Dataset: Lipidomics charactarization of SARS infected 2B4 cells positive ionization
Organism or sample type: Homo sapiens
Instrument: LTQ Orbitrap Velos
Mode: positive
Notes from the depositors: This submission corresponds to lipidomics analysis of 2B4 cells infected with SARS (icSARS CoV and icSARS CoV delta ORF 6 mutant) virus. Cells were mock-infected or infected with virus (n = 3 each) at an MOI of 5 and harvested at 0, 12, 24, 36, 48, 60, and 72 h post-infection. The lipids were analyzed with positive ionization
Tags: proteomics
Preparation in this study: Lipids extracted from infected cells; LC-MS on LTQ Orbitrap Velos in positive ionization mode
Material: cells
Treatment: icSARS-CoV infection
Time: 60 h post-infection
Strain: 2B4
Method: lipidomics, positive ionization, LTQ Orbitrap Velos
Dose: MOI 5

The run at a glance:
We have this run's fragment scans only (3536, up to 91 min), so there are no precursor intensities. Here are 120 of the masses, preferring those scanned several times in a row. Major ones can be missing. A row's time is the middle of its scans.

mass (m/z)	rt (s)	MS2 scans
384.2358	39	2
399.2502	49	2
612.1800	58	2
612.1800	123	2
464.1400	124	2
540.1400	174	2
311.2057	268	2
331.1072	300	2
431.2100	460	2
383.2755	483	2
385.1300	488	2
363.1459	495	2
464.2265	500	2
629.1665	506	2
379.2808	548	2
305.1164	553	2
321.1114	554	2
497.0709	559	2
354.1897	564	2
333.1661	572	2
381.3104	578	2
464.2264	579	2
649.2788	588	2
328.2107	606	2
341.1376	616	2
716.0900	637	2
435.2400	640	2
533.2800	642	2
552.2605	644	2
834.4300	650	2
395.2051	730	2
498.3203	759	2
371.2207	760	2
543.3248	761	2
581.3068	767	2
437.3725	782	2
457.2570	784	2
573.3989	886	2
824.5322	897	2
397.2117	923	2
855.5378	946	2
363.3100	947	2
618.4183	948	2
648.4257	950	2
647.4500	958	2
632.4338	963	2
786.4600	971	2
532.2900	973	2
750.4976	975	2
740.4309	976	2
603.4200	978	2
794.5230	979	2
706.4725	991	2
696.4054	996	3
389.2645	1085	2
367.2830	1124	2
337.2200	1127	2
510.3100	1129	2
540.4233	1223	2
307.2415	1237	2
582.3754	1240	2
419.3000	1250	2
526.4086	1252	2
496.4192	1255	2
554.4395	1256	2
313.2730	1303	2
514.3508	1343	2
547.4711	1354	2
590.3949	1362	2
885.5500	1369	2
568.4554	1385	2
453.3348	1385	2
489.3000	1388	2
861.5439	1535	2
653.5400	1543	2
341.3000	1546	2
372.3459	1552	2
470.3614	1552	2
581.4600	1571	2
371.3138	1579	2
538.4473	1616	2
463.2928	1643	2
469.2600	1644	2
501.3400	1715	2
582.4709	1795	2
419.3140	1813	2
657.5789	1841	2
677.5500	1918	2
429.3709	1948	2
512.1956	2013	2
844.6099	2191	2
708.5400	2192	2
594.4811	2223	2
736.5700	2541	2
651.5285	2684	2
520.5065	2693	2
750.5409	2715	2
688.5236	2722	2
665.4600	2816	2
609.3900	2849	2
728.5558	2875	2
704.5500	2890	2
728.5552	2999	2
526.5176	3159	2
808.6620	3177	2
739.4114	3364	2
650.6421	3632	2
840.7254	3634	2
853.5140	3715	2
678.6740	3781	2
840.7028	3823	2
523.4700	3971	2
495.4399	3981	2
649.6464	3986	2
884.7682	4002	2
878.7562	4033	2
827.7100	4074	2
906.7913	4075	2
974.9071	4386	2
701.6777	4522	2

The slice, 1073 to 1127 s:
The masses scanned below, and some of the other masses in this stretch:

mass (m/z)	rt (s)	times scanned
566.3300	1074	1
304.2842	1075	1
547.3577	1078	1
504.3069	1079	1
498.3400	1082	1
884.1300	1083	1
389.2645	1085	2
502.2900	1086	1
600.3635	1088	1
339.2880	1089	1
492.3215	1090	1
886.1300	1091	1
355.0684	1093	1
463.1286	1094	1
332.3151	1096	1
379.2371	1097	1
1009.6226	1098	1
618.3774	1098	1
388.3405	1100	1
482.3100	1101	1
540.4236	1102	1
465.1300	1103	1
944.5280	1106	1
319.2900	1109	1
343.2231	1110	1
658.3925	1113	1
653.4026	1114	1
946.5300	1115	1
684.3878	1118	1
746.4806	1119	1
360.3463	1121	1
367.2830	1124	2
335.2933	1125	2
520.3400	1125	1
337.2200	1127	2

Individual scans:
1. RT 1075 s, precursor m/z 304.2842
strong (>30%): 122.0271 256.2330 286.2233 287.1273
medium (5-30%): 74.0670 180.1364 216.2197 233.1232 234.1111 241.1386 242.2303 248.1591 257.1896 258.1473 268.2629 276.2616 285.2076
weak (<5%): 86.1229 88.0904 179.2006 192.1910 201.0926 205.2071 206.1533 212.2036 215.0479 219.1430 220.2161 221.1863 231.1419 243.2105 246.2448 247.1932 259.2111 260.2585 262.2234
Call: Tentative composition C17H38NO3+. A better scan would help confirm this. Much of the strong signal is not assigned to this ion.

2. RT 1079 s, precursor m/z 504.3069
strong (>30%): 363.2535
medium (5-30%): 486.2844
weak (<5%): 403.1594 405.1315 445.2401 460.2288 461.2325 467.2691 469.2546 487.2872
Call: Tentative composition C25H47NO7P+. A better scan would help confirm this.
Peaks:
- 363.2535 = C22H35O4+

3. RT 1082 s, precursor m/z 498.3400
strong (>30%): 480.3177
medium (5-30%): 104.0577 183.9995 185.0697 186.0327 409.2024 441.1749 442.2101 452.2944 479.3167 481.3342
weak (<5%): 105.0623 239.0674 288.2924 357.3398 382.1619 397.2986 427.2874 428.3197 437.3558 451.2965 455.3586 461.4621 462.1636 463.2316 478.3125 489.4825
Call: Tentative composition C27H48NO7+. A better scan would help confirm this. Much of the strong signal is not assigned to this ion.

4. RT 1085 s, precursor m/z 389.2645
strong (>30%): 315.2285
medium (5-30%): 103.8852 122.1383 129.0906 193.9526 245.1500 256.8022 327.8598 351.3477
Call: Candidate ion formulas, none certain: C22H38NaO4+ 0.11.

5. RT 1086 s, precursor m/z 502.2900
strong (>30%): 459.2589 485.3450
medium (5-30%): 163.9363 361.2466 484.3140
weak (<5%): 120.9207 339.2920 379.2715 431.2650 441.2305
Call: Tentative composition C23H46NNaO7P+. A better scan would help confirm this. Much of the strong signal is not assigned to this ion.

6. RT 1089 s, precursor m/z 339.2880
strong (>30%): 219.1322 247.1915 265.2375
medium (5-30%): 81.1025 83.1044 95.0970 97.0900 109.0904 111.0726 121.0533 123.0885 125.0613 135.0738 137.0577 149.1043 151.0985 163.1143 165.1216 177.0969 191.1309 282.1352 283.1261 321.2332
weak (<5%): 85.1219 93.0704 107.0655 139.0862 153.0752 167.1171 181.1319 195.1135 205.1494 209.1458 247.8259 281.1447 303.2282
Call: Composition C21H39O3+; not identified further. A better scan would help confirm this. Much of the strong signal is not assigned to this ion.

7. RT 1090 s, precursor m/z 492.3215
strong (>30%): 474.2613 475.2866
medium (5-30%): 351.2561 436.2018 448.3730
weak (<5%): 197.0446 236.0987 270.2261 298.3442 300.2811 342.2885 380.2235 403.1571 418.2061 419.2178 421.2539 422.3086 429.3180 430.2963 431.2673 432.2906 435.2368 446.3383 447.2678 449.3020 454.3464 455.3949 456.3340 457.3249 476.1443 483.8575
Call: Tentative composition C28H47NO4P+. This ion alone may not settle the call.

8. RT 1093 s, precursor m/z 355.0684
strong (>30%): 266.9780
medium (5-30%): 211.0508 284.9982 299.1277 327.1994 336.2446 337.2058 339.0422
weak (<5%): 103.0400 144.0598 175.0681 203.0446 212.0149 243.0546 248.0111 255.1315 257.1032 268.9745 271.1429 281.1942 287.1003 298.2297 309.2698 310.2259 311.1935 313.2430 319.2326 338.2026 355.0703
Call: Likely siloxane background ion. A better scan would help confirm this.

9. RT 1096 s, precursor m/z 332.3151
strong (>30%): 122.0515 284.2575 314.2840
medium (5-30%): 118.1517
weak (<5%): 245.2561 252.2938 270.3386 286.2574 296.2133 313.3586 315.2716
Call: Tentative composition C19H42NO3+. A better scan would help confirm this.

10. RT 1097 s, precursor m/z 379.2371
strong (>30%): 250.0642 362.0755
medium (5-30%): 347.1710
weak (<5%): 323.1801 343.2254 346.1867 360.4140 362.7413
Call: Tentative composition C24H31N2O2+. A better scan would help confirm this. Much of the strong signal is not assigned to this ion.

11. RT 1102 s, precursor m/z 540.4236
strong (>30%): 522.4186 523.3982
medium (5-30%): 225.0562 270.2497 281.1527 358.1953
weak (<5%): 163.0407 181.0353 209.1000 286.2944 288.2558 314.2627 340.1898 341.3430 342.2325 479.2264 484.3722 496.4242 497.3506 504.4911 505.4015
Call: Tentative composition C31H58NO6+.

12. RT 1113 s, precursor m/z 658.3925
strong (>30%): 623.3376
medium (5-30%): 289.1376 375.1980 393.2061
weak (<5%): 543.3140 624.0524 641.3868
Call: Tentative composition C37H56NO9+. A better scan would help confirm this. Much of the strong signal is not assigned to this ion.

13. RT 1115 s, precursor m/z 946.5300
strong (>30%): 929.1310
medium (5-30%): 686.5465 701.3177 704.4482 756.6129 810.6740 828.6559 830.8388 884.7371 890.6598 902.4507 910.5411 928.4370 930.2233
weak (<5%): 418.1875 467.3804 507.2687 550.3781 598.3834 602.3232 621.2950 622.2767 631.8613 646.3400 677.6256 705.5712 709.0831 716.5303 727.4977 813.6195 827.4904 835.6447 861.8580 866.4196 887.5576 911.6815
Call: Tentative composition C47H80NO18+. A better scan would help confirm this. Much of the strong signal is not assigned to this ion.

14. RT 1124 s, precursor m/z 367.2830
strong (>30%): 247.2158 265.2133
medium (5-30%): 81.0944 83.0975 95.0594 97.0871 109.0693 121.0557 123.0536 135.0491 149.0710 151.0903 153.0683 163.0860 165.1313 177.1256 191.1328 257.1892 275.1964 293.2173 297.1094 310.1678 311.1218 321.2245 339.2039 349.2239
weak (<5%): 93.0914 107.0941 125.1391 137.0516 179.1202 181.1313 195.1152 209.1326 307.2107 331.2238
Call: Tentative composition C22H39O4+. A better scan would help confirm this. Much of the strong signal is not assigned to this ion.

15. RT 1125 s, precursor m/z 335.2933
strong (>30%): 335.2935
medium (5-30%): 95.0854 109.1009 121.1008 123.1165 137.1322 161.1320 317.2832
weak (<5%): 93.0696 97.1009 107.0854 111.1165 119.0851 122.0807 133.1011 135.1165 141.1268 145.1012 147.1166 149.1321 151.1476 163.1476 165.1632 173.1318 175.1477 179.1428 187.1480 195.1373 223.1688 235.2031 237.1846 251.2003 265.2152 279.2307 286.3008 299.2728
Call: Ion C22H39O2+, likely [M+H]+ of C22H38O2; structure open. Class: Fatty Acyls.
Peaks:
- 335.2935 = C22H39O2+ (precursor)
- 317.2832 = C22H37O+ (H2O lost)
- 299.2728 = C22H35+ (2 H2O lost)
- 279.2307 = C18H31O2+ (C4H8 lost)
- 265.2152 = C17H29O2+ (C5H10 lost)
- 251.2003 = C16H27O2+ (C6H12 lost)
- 237.1846 = C15H25O2+ (C7H14 lost)
- 223.1688 = C14H23O2+ (C8H16 lost)
- 195.1373 = C12H19O2+ (C10H20 lost)
- 179.1428 = C12H19O+ (C10H20O lost)
- 175.1477 = C13H19+ (C9H20O2 lost)
- 173.1318 = C13H17+
- 165.1632 = C12H21+ (C10H18O2 lost)
- 163.1476 = C12H19+ (C10H20O2 lost)
- 161.1320 = C12H17+ (C10H22O2 lost)
- 151.1476 = C11H19+ (C11H20O2 lost)
- 149.1321 = C11H17+ (C11H22O2 lost)
- 147.1166 = C11H15+ (C11H24O2 lost)
- 145.1012 = C11H13+
- 141.1268 = C9H17O+ (C13H22O lost)
- 137.1322 = C10H17+ (C12H22O2 lost)
- 135.1165 = C10H15+
- 133.1011 = C10H13+
- 123.1165 = C9H15+
- 121.1008 = C9H13+
- 119.0851 = C9H11+
- 111.1165 = C8H15+
- 109.1009 = C8H13+
- 107.0854 = C8H11+
- 97.1009 = C7H13+
- 95.0854 = C7H11+
- 93.0696 = C7H9+

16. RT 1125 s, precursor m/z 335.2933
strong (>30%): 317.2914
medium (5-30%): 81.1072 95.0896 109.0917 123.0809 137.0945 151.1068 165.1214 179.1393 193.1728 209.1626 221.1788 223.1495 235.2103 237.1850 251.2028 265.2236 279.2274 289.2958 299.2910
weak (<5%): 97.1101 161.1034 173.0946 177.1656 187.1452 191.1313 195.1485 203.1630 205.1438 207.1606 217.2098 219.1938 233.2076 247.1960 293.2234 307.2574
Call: Tentative composition C22H39O2+. Much of the strong signal is not assigned to this ion.

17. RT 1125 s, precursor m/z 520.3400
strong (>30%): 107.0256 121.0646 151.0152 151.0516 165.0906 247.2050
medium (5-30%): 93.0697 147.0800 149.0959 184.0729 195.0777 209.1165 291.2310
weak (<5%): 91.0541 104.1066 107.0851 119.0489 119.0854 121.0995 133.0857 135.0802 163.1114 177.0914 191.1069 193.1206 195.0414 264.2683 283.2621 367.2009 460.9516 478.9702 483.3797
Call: Fragments with one fitting formula: 149.0959 C10H13O+, 121.0646 C8H9O+, 93.0697 C7H9+. Candidate ion formulas, none certain: C26H51NO7P+ 0.16.

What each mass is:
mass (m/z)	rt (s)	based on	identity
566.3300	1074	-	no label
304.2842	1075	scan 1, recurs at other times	tentatively C17H38NO3+ (the spectrum may be mixed) (perhaps background, or a peak's tail)
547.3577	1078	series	likely a PEG-type polymer or detergent, one of a series 44.026 Da apart in neutral mass
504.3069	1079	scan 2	tentatively C25H47NO7P+
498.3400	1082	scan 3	tentatively C27H48NO7+ (the spectrum may be mixed)
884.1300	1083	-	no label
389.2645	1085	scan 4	no label
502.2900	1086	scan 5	tentatively C23H46NNaO7P+ (the spectrum may be mixed)
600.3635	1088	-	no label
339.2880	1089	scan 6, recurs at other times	probably C21H39O3+ (the spectrum may be mixed) (perhaps background, or a peak's tail)
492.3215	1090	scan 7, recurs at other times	tentatively C28H47NO4P+ (perhaps background, or a peak's tail)
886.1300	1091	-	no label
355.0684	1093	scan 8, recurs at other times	probably a siloxane background ion (perhaps background, or a peak's tail)
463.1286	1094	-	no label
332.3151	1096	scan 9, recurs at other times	tentatively C19H42NO3+ (perhaps background, or a peak's tail)
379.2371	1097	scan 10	tentatively C24H31N2O2+ (the spectrum may be mixed)
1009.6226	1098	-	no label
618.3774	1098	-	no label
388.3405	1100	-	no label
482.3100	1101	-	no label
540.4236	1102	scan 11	tentatively C31H58NO6+
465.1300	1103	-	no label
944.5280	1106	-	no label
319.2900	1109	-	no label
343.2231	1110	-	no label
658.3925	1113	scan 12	tentatively C37H56NO9+ (the spectrum may be mixed)
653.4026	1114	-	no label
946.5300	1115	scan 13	tentatively C47H80NO18+ (the spectrum may be mixed)
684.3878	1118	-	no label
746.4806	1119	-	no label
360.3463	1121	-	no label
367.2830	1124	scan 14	tentatively C22H39O4+ (the spectrum may be mixed)
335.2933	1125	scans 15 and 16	probably C22H38O2 [M+H]+
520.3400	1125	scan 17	no label
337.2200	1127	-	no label